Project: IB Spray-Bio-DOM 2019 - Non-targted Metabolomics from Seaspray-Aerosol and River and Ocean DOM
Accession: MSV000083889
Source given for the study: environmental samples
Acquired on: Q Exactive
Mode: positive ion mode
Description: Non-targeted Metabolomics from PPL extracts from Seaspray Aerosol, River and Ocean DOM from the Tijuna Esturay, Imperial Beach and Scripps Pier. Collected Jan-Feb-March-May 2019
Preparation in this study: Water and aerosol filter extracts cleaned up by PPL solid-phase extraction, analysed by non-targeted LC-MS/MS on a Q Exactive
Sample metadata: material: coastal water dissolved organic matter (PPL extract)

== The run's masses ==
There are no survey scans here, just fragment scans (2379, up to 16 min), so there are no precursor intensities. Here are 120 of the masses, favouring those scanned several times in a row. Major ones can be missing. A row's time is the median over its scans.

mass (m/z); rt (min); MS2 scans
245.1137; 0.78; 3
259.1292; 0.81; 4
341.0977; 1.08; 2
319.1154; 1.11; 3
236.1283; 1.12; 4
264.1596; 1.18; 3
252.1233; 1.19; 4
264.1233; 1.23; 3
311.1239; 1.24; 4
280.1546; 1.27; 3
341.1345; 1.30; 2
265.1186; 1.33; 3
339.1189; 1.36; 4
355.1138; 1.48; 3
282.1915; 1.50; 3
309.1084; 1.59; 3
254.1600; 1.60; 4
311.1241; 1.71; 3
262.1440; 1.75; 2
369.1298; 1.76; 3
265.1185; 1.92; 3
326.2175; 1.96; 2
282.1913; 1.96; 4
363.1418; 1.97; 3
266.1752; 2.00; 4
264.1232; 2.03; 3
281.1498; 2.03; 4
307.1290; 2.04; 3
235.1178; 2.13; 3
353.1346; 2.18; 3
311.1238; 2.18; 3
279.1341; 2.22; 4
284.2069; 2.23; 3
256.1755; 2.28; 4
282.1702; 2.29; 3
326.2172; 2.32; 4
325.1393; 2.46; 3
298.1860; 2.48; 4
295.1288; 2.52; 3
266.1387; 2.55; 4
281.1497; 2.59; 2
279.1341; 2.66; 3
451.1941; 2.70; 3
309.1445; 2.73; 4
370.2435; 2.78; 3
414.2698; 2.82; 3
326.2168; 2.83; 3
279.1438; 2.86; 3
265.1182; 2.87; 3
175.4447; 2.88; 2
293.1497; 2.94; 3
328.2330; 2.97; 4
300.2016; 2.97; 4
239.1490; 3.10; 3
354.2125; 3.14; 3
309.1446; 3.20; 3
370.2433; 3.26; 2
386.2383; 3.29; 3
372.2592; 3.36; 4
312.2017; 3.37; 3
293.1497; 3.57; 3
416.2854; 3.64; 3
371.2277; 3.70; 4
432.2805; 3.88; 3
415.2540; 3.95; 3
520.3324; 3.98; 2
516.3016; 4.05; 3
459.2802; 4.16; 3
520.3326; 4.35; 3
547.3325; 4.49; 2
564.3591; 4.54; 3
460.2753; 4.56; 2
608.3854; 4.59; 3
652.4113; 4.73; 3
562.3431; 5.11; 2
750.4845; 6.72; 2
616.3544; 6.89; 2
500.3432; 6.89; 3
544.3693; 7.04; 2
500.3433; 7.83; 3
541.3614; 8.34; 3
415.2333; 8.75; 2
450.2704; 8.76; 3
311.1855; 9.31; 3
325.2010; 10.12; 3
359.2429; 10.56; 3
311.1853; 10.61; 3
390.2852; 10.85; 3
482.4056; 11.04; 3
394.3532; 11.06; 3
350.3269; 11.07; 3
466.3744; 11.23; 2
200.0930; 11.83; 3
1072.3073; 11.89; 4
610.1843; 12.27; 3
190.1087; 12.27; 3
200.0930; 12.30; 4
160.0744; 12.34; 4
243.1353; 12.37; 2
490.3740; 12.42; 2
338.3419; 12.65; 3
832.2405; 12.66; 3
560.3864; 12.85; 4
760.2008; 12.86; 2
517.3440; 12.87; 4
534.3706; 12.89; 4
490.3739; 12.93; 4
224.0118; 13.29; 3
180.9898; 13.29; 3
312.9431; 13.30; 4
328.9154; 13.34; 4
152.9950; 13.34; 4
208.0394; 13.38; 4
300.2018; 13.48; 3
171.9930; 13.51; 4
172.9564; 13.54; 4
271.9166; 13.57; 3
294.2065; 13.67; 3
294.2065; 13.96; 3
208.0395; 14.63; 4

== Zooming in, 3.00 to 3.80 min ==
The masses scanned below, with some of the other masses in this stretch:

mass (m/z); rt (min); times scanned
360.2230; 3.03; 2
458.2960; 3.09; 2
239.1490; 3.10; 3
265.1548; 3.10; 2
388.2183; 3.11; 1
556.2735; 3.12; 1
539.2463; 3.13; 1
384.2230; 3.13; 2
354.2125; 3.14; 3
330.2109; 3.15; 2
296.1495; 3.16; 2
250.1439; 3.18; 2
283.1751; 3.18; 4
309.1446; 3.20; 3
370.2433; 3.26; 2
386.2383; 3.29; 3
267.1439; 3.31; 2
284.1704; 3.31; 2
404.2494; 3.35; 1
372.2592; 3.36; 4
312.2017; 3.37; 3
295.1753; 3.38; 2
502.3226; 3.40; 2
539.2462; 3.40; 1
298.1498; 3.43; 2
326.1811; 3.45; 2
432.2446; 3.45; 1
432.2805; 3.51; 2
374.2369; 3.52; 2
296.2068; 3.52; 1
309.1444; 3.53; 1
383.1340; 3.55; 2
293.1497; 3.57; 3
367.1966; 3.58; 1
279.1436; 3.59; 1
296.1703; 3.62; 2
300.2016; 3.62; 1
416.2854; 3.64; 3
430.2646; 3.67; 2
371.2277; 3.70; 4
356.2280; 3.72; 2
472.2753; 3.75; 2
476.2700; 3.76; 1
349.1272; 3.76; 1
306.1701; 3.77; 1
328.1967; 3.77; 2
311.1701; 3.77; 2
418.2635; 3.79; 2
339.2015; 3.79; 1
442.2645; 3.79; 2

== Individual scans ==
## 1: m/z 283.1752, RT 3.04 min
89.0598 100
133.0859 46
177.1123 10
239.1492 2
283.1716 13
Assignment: Putatively Hexaethylene glycol (C12H26O7, [M+H]+): OCCOCCOCCOCCOCCOCCO. (Organooxygen compounds).
Fragment ions: 239.1492: C10H23O6+ (C2H4O lost) | 177.1123: C8H17O4+ (C4H10O3 lost) | 89.0598: C4H9O2+ (C8H18O5 lost)

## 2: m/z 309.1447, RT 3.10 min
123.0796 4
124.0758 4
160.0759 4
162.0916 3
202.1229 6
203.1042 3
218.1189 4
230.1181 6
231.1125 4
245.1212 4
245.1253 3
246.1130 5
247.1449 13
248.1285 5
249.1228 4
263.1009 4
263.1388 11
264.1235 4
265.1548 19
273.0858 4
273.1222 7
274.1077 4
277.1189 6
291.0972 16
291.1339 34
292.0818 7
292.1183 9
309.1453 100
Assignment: Composition C15H21N2O5+; not identified further. Confidence 1.00.
Fragment ions: 309.1453: C15H21N2O5+ (precursor) | 292.1183: C15H18NO5+ (NH3 lost) | 291.1339: C15H19N2O4+ (H2O lost) | 277.1189: C14H17N2O4+ (CH4O lost) | 274.1077: C15H16NO4+ (H2O + NH3 lost) | 265.1548: C14H21N2O3+ (CO2 lost) | 264.1235: C14H18NO4+ (CH3NO lost) | 263.1388: C14H19N2O3+ (CH2O2 lost) | 249.1228: C13H17N2O3+ (C2H4O2 lost) | 248.1285: C14H18NO3+ (CH3NO2 lost) | 247.1449: C14H19N2O2+ (CH2O3 lost) | 246.1130: C14H16NO3+ (CH5NO2 lost) | 231.1125: C13H15N2O2+ (C2H6O3 lost) | 230.1181: C14H16NO2+ (CH5NO3 lost) | 202.1229: C13H16NO+ (C2H5NO4 lost) | 162.0916: C10H12NO+ (C5H9NO4 lost) | 160.0759: C10H10NO+ (C5H11NO4 lost) | 124.0758: C7H10NO+ (C8H11NO4 lost) | 123.0796: C8H11O+ (C7H10N2O4 lost)

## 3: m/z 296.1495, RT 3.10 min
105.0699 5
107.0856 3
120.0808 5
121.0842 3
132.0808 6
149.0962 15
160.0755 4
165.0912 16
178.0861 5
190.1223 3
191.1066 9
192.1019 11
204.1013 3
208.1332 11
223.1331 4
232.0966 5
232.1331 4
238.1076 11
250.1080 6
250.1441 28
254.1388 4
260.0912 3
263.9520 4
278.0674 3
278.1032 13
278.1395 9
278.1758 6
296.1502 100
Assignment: C15H22NO5+; most likely C15H21NO5 as [M+H]+. No structure assigned. Confidence 0.87.
Fragment ions: 296.1502: C15H22NO5+ (precursor) | 278.1395: C15H20NO4+ (H2O lost) | 254.1388: C13H20NO4+ (C2H2O lost) | 250.1441: C14H20NO3+ (CH2O2 lost) | 250.1080: C13H16NO4+ (C2H6O lost) | 238.1076: C12H16NO4+ (C3H6O lost) | 232.1331: C14H18NO2+ (CH2O2 + H2O lost) | 232.0966: C13H14NO3+ | 223.1331: C13H19O3+ (C2H3NO2 lost) | 208.1332: C12H18NO2+ (C3H4O3 lost) | 204.1013: C12H14NO2+ (C3H8O3 lost) | 192.1019: C11H14NO2+ (C4H8O3 lost) | 191.1066: C12H15O2+ (C3H7NO3 lost) | 190.1223: C12H16NO+ (C3H6O4 lost) | 178.0861: C10H12NO2+ (C5H10O3 lost) | 165.0912: C10H13O2+ (C5H9NO3 lost) | 160.0755: C10H10NO+ (C5H12O4 lost) | 149.0962: C10H13O+ (C5H9NO4 lost) | 132.0808: C9H10N+ (C6H12O5 lost) | 120.0808: C8H10N+ (C7H12O5 lost) | 107.0856: C8H11+ (C7H11NO5 lost) | 105.0699: C8H9+ (C7H13NO5 lost)

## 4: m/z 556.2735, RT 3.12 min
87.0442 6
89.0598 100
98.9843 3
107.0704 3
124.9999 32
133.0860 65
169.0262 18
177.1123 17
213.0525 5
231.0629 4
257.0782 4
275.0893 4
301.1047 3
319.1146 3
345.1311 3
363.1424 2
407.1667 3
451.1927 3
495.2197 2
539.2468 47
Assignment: C20H47NO14P+; most likely C20H43O14P as [M+NH4]+. No structure assigned. Confidence 0.92. Class: Organic phosphoric acids and derivatives.
Fragment ions: 539.2468: C20H44O14P+ (NH3 lost) | 257.0782: C8H18O7P+ | 213.0525: C6H14O6P+ | 177.1123: C8H17O4+ | 169.0262: C4H10O5P+ | 124.9999: C2H6O4P+ | 89.0598: C4H9O2+ | 87.0442: C4H7O2+
Structure candidates for C20H43O14P [M+NH4]+, most likely first: O=P(O)(O)OCCOCCOCCOCCOCCOCCOCCOCCOCCOCCO (in silico) 14% | O=P(O)(OCCOCCOCCOCCOCCO)OCCOCCOCCOCCOCCO (in silico) 5% | something else 81%

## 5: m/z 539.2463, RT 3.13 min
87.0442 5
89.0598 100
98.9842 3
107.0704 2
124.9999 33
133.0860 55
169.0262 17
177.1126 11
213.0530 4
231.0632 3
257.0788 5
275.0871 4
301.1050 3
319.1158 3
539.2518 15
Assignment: Comes out with scan 4, and the two masses fit one molecule, C20H43O14P, as [M+NH4]+ there and [M+H]+ here. The ion is then C20H44O14P+.
Fragment ions: 539.2518: C20H44O14P+ (precursor) | 257.0788: C8H18O7P+ | 213.0530: C6H14O6P+ | 177.1126: C8H17O4+ | 169.0262: C4H10O5P+ | 124.9999: C2H6O4P+ | 89.0598: C4H9O2+ | 87.0442: C4H7O2+
Structure candidates for C20H43O14P [M+H]+, most likely first: O=P(O)(O)OCCOCCOCCOCCOCCOCCOCCOCCOCCOCCO (in silico) 9% | O=P(O)(OCCOCCOCCOCCOCCO)OCCOCCOCCOCCOCCO (in silico) 8% | something else 83%

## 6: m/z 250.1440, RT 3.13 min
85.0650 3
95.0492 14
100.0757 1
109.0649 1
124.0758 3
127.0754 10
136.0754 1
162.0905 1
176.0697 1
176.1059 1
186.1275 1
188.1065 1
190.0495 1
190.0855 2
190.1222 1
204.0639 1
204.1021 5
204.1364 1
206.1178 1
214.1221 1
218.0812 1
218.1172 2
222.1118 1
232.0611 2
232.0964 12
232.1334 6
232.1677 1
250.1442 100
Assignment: Composition C14H20NO3+; not identified further. Confidence 0.99.
Fragment ions: 250.1442: C14H20NO3+ (precursor) | 232.1334: C14H18NO2+ (H2O lost) | 222.1118: C12H16NO3+ (C2H4 lost) | 218.1172: C13H16NO2+ (CH4O lost) | 214.1221: C14H16NO+ (2 H2O lost) | 206.1178: C12H16NO2+ (C2H4O lost) | 204.1021: C12H14NO2+ (C2H6O lost) | 190.1222: C12H16NO+ (C2H4O2 lost) | 190.0855: C11H12NO2+ (C3H8O lost) | 188.1065: C12H14NO+ (C2H6O2 lost) | 186.1275: C13H16N+ (CH2O2 + H2O lost) | 162.0905: C10H12NO+ (C4H8O2 lost) | 136.0754: C8H10NO+ (C6H10O2 lost) | 127.0754: C7H11O2+ (C7H9NO lost) | 124.0758: C7H10NO+ (C7H10O2 lost) | 109.0649: C7H9O+ (C7H11NO2 lost) | 100.0757: C5H10NO+ (C9H10O2 lost) | 95.0492: C6H7O+ (C8H13NO2 lost) | 85.0650: C5H9O+ (C9H11NO2 lost)

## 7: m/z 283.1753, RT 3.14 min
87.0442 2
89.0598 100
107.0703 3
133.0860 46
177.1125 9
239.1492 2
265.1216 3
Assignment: [M+H]+ of Hexaethylene glycol (C12H26O7); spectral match. C(COCCOCCOCCOCCO)OCCO. Compound class: Organic oxygen compounds / Organooxygen compounds.
Fragment ions: 239.1492: C10H23O6+ (C2H4O lost) | 177.1125: C8H17O4+ (C4H10O3 lost) | 89.0598: C4H9O2+ (C8H18O5 lost) | 87.0442: C4H7O2+

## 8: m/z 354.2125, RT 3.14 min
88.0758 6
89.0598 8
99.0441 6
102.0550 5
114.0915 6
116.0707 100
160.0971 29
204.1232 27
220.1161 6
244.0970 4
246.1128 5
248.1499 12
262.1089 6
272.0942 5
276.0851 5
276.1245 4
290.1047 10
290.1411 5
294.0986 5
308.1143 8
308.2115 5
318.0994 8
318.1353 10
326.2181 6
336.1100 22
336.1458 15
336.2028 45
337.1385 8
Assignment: Ion formula probably C15H32NO8+. Confidence 0.82.
Fragment ions: 336.2028: C15H30NO7+ (H2O lost) | 326.2181: C14H32NO7+ (CO lost) | 248.1499: C11H22NO5+ (C4H10O3 lost) | 204.1232: C9H18NO4+ (C6H14O4 lost) | 160.0971: C7H14NO3+ (C8H18O5 lost) | 116.0707: C5H10NO2+ | 114.0915: C6H12NO+ | 102.0550: C4H8NO2+ | 99.0441: C5H7O2+ | 89.0598: C4H9O2+ | 88.0758: C4H10NO+

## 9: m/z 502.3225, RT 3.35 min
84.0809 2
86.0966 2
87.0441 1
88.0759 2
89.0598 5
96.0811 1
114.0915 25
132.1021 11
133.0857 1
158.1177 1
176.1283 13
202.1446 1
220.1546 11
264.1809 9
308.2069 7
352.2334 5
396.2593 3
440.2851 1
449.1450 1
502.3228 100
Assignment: Ion formula probably C22H48NO11+. Confidence 0.67.
Fragment ions: 502.3228: C22H48NO11+ (precursor) | 440.2851: C20H42NO9+ (C2H6O2 lost) | 396.2593: C18H38NO8+ (C4H10O3 lost) | 352.2334: C16H34NO7+ (C6H14O4 lost) | 308.2069: C14H30NO6+ (C8H18O5 lost) | 264.1809: C12H26NO5+ | 220.1546: C10H22NO4+ | 176.1283: C8H18NO3+ | 132.1021: C6H14NO2+ | 114.0915: C6H12NO+ | 89.0598: C4H9O2+ | 88.0759: C4H10NO+ | 86.0966: C5H12N+ | 84.0809: C5H10N+

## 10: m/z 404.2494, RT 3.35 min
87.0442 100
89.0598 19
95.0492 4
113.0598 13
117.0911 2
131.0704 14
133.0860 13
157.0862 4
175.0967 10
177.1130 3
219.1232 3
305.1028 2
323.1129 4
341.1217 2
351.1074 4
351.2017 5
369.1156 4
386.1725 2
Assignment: Ion formula probably C16H38NO10+. This ion alone may not settle the call. Confidence 0.68.
Fragment ions: 351.2017: C16H31O8+ (2 H2O + NH3 lost) | 175.0967: C8H15O4+ | 131.0704: C6H11O3+ | 113.0598: C6H9O2+ | 95.0492: C6H7O+ | 89.0598: C4H9O2+ | 87.0442: C4H7O2+

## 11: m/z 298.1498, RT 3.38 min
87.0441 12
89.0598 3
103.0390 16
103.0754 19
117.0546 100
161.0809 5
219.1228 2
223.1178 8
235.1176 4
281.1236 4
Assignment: [M+NH4]+ of C11H20O8; best candidate, uncertain: COC(=O)COCCOCCOCCOCC(=O)O. Confidence 0.57. Class: Carboxylic acids and derivatives.
Fragment ions: 281.1236: C11H21O8+ (NH3 lost) | 235.1176: C10H19O6+ (CH5NO2 lost) | 223.1178: C9H19O6+ (C2H5NO2 lost) | 161.0809: C7H13O4+ (C4H11NO4 lost) | 117.0546: C5H9O3+ (C6H15NO5 lost) | 103.0754: C5H11O2+ (C6H13NO6 lost) | 103.0390: C4H7O3+ (C7H17NO5 lost) | 87.0441: C4H7O2+
Structure candidates for C11H20O8 [M+NH4]+, most likely first: COC(=O)COCCOCCOCCOCC(=O)O 57% | something else 43%

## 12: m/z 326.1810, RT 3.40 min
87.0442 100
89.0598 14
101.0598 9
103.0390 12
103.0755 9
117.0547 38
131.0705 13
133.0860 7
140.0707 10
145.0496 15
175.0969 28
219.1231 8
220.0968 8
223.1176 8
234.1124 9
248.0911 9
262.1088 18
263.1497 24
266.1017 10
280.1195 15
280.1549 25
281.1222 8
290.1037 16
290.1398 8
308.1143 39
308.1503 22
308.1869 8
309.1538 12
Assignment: C13H28NO8+; most likely C13H24O8 as [M+NH4]+. No structure assigned. Confidence 0.75.
Fragment ions: 309.1538: C13H25O8+ (NH3 lost) | 263.1497: C12H23O6+ (CH5NO2 lost) | 223.1176: C9H19O6+ (C4H9NO2 lost) | 219.1231: C10H19O5+ (C3H9NO3 lost) | 175.0969: C8H15O4+ (C5H13NO4 lost) | 145.0496: C6H9O4+ | 131.0705: C6H11O3+ (C7H17NO5 lost) | 117.0547: C5H9O3+ | 103.0755: C5H11O2+ | 103.0390: C4H7O3+ | 101.0598: C5H9O2+ | 89.0598: C4H9O2+ | 87.0442: C4H7O2+
Structure candidates for C13H24O8 [M+NH4]+, most likely first: COC(=O)CCOCCOCCOCCOCC(=O)OC 27% | COC(=O)CCOCCOCCOCCOCCC(=O)O 7% | something else 66%

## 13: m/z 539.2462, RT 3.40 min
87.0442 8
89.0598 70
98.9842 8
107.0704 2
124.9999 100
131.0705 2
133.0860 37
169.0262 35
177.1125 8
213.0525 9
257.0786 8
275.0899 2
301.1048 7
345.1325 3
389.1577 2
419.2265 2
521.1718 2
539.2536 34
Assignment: C20H44O14P+; most likely C20H43O14P as [M+H]+. No structure assigned. Confidence 0.95. Class: Organic phosphoric acids and derivatives.
Fragment ions: 301.1048: C10H22O8P+ | 257.0786: C8H18O7P+ | 213.0525: C6H14O6P+ | 177.1125: C8H17O4+ | 169.0262: C4H10O5P+ | 124.9999: C2H6O4P+ | 98.9842: H4O4P+ | 89.0598: C4H9O2+ | 87.0442: C4H7O2+
Structure candidates for C20H43O14P [M+H]+, most likely first: O=P(O)(O)OCCOCCOCCOCCOCCOCCOCCOCCOCCOCCO (in silico) 9% | O=P(O)(OCCOCCOCCOCCOCCO)OCCOCCOCCOCCOCCO (in silico) 8% | something else 83%

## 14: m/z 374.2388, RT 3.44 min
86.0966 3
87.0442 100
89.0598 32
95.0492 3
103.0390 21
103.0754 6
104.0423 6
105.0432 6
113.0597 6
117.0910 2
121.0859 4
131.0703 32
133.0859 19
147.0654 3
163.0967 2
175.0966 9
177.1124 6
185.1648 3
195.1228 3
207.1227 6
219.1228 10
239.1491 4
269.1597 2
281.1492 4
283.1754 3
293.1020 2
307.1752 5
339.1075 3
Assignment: C15H36NO9+; most likely C15H32O9 as [M+NH4]+. No structure assigned. A better scan would help confirm this. Confidence 0.87.
Fragment ions: 307.1752: C14H27O7+ | 239.1491: C10H23O6+ (C5H13NO3 lost) | 177.1124: C8H17O4+ | 175.0966: C8H15O4+ | 131.0703: C6H11O3+ | 113.0597: C6H9O2+ | 103.0754: C5H11O2+ | 103.0390: C4H7O3+ | 89.0598: C4H9O2+ | 87.0442: C4H7O2+
Structure candidates for C15H32O9 [M+NH4]+, most likely first: OCCOCCOCCOCCOCCOCCOCC(O)CO 13% | something else 87%

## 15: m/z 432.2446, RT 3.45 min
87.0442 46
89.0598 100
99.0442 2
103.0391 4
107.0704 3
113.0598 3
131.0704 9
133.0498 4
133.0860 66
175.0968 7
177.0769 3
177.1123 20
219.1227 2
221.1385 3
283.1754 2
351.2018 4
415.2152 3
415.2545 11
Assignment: Ion formula probably C17H38NO11+. Confidence 0.69.
Fragment ions: 177.1123: C8H17O4+ | 175.0968: C8H15O4+ | 133.0498: C5H9O4+ | 131.0704: C6H11O3+ | 103.0391: C4H7O3+ | 89.0598: C4H9O2+ | 87.0442: C4H7O2+
Structure candidates for C17H34O11 [M+NH4]+, most likely first: O=C(O)OCCOCCOCCOCCOCCOCCOCCOCCO 49% | something else 51%

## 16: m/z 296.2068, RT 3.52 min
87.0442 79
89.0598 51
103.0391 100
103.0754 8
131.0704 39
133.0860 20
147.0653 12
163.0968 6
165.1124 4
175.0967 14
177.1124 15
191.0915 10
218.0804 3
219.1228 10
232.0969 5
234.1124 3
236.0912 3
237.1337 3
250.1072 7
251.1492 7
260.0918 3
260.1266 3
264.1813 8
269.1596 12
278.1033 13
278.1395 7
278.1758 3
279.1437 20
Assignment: C13H30NO6+; most likely C13H26O6 as [M+NH4]+. No structure assigned. Confidence 0.84.
Fragment ions: 264.1813: C12H26NO5+ (CH4O lost) | 251.1492: C11H23O6+ (C2H7N lost) | 219.1228: C10H19O5+ | 177.1124: C8H17O4+ (C5H13NO2 lost) | 165.1124: C7H17O4+ (C6H13NO2 lost) | 163.0968: C7H15O4+ (C6H15NO2 lost) | 147.0653: C6H11O4+ | 131.0704: C6H11O3+ | 103.0754: C5H11O2+ (C8H19NO4 lost) | 103.0391: C4H7O3+ | 89.0598: C4H9O2+ | 87.0442: C4H7O2+

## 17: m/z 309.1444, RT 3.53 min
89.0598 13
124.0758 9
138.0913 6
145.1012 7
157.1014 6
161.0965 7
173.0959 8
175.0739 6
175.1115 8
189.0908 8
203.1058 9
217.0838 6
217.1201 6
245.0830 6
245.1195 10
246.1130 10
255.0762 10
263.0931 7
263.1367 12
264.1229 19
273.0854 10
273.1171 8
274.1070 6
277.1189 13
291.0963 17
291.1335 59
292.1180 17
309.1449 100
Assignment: Composition C15H21N2O5+; not identified further. A better scan would help confirm this. Confidence 0.97.
Fragment ions: 309.1449: C15H21N2O5+ (precursor) | 292.1180: C15H18NO5+ (NH3 lost) | 291.1335: C15H19N2O4+ (H2O lost) | 277.1189: C14H17N2O4+ (CH4O lost) | 274.1070: C15H16NO4+ (H2O + NH3 lost) | 264.1229: C14H18NO4+ (CH3NO lost) | 246.1130: C14H16NO3+ (CH5NO2 lost) | 189.0908: C12H13O2+ (C3H8N2O3 lost) | 175.1115: C12H15O+ (C3H6N2O4 lost) | 173.0959: C12H13O+ (C3H8N2O4 lost) | 161.0965: C11H13O+ (C4H8N2O4 lost) | 157.1014: C12H13+ (C3H8N2O5 lost) | 145.1012: C11H13+ (C4H8N2O5 lost) | 138.0913: C8H12NO+ (C7H9NO4 lost) | 124.0758: C7H10NO+ (C8H11NO4 lost) | 89.0598: C4H9O2+

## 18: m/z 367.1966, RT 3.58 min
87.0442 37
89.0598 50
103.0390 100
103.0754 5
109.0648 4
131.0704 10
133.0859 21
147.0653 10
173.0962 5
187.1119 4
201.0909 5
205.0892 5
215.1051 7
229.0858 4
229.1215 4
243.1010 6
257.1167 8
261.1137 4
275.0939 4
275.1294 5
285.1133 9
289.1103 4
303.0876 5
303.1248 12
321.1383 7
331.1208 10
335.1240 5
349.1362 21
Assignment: Composition C16H31O9+; not identified further. Confidence 0.93.
Fragment ions: 201.0909: C13H13O2+ | 187.1119: C13H15O+ | 173.0962: C12H13O+ | 147.0653: C6H11O4+ | 131.0704: C6H11O3+ | 109.0648: C7H9O+ | 103.0754: C5H11O2+ | 103.0390: C4H7O3+ | 89.0598: C4H9O2+ | 87.0442: C4H7O2+

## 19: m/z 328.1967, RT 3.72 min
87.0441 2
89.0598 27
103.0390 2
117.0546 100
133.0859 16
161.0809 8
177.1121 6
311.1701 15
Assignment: Likely COC(=O)COCCOCCOCCOCCOCCO (C13H26O8, [M+NH4]+). Confidence 0.73. Class: Carboxylic acids and derivatives.
Fragment ions: 311.1701: C13H27O8+ (NH3 lost) | 177.1121: C8H17O4+ (C5H13NO4 lost) | 161.0809: C7H13O4+ | 117.0546: C5H9O3+ | 89.0598: C4H9O2+
Structure candidates for C13H26O8 [M+NH4]+, most likely first: COC(=O)COCCOCCOCCOCCOCCO 73% | something else 27%

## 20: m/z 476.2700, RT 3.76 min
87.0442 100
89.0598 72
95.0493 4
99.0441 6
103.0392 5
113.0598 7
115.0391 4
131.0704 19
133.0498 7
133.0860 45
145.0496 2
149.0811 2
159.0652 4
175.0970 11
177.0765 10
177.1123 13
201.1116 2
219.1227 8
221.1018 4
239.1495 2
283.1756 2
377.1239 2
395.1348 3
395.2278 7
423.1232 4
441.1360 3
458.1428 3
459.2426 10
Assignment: C19H42NO12+; most likely C19H38O12 as [M+NH4]+. No structure assigned. Confidence 0.96.
Fragment ions: 459.2426: C19H39O12+ (NH3 lost) | 395.2278: C18H35O9+ | 221.1018: C9H17O6+ | 219.1227: C10H19O5+ | 177.1123: C8H17O4+ | 177.0765: C7H13O5+ | 175.0970: C8H15O4+ | 159.0652: C7H11O4+ | 133.0498: C5H9O4+ | 131.0704: C6H11O3+ | 115.0391: C5H7O3+ | 113.0598: C6H9O2+ | 103.0392: C4H7O3+ | 99.0441: C5H7O2+ | 95.0493: C6H7O+ | 89.0598: C4H9O2+ | 87.0442: C4H7O2+

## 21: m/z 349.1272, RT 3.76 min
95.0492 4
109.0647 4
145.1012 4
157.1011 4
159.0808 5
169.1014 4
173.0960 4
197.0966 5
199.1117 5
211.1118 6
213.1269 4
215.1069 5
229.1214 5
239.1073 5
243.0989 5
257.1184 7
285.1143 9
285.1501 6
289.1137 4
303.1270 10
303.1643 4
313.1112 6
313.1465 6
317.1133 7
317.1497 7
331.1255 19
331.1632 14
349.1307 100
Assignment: Comes out with scan 19, and together they fit one molecule, C13H26O8, as [M+NH4]+ there and [M+K]+ here. Going by this scan only: Precursor loses C6H8O6 to 173.0960. Low-mass fragments fit 169.1014 C13H13+, 157.1011 C12H13+, 145.1012 C11H13+, 109.0647 C7H9O+, 95.0492 C6H7O+.

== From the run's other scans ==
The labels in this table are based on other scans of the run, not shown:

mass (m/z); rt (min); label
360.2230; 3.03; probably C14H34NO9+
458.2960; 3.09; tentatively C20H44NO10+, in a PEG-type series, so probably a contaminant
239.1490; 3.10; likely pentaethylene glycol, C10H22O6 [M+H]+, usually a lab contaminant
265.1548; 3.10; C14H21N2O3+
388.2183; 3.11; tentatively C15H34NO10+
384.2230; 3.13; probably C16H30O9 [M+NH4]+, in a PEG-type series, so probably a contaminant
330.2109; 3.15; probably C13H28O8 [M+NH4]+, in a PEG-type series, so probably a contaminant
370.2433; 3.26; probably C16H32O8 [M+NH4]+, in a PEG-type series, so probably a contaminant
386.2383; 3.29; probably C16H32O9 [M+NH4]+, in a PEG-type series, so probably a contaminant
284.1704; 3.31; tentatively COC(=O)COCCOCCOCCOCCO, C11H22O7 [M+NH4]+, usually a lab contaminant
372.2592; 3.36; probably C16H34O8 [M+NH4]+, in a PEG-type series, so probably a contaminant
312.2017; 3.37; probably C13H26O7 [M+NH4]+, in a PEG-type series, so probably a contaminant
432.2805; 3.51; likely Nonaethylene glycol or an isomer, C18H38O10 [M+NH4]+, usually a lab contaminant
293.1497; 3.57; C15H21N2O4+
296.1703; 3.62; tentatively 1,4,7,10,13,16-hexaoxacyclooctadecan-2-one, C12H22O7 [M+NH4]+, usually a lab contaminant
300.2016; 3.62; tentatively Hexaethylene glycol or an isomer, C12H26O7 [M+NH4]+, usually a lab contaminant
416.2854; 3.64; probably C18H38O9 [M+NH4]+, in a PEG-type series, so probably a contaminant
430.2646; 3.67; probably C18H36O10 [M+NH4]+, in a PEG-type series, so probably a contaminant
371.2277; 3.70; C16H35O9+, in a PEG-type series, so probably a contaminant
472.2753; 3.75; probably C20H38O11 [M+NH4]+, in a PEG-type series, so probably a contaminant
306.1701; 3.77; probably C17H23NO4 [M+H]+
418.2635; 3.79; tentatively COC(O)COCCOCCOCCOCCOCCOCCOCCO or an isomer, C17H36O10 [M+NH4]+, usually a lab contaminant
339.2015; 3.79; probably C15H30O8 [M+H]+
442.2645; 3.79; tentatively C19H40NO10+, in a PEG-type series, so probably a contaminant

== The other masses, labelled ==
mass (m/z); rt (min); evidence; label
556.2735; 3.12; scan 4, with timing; probably [M+NH4]+ of the molecule that gives 539.2463 (C20H43O14P), in a PEG-type series, so probably a contaminant
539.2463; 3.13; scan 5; probably C20H43O14P [M+H]+, in a PEG-type series, so probably a contaminant
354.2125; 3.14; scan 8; tentatively C15H32NO8+, in a PEG-type series, so probably a contaminant
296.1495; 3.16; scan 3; probably C15H21NO5 [M+H]+
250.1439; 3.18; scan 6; C14H20NO3+
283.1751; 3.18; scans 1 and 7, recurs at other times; putatively Hexaethylene glycol, C12H26O7 [M+H]+, usually a lab contaminant (perhaps background, or a peak's tail)
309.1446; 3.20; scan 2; C15H21N2O5+
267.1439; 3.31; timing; probably [M+H]+ of the molecule that gives 284.1704 (tentatively COC(=O)COCCOCCOCCOCCO), usually a lab contaminant
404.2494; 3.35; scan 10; tentatively C16H38NO10+
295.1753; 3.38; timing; probably [M+H]+ of the molecule that gives 312.2017 (C13H26O7), in a PEG-type series, so probably a contaminant
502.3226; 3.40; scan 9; tentatively C22H48NO11+, in a PEG-type series, so probably a contaminant
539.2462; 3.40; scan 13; probably C20H43O14P [M+H]+, in a PEG-type series, so probably a contaminant
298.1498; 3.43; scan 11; tentatively COC(=O)COCCOCCOCCOCC(=O)O, C11H20O8 [M+NH4]+, usually a lab contaminant
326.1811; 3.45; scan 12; probably C13H24O8 [M+NH4]+
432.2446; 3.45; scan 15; tentatively C17H38NO11+
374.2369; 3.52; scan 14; probably C15H32O9 [M+NH4]+, in a PEG-type series, so probably a contaminant
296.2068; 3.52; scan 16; probably C13H26O6 [M+NH4]+
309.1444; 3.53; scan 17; probably C15H21N2O5+
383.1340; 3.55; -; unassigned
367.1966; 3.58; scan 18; C16H31O9+
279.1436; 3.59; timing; probably [M+H]+ of the molecule that gives 296.1703 (tentatively 1,4,7,10,13,16-hexaoxacyclooctadecan-2-one), usually a lab contaminant
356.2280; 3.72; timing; probably [M+NH4]+ of the molecule that gives 339.2015 (C15H30O8)
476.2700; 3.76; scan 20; probably C19H38O12 [M+NH4]+
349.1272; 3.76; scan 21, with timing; probably [M+K]+ of the molecule that gives 328.1967 (likely COC(=O)COCCOCCOCCOCCOCCO), usually a lab contaminant
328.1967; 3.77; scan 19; likely COC(=O)COCCOCCOCCOCCOCCO, C13H26O8 [M+NH4]+, usually a lab contaminant
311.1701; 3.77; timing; probably [M+H]+ of the molecule that gives 328.1967 (likely COC(=O)COCCOCCOCCOCCOCCO), usually a lab contaminant

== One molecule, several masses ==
- At 3.13 min, 2 masses probably come from one molecule, C20H43O14P, in a PEG-type series, so probably a contaminant: 539.2463 [M+H]+ and 556.2735 [M+NH4]+.
- At 3.31 min, 2 masses probably come from one molecule, tentatively COC(=O)COCCOCCOCCOCCO (C11H22O7), usually a lab contaminant: 284.1704 [M+NH4]+ and 267.1439 [M+H]+.
- At 3.37 min, 2 masses probably come from one molecule, C13H26O7, in a PEG-type series, so probably a contaminant: 312.2017 [M+NH4]+ and 295.1753 [M+H]+.
- At 3.62 min, 2 masses probably come from one molecule, tentatively 1,4,7,10,13,16-hexaoxacyclooctadecan-2-one (C12H22O7), usually a lab contaminant: 296.1703 [M+NH4]+ and 279.1436 [M+H]+.
- At 3.77 min, 3 masses probably come from one molecule, likely COC(=O)COCCOCCOCCOCCOCCO (C13H26O8), usually a lab contaminant: 328.1967 [M+NH4]+, 311.1701 [M+H]+ and 349.1272 [M+K]+.
- At 3.79 min, 2 masses probably come from one molecule, C15H30O8: 339.2015 [M+H]+ and 356.2280 [M+NH4]+.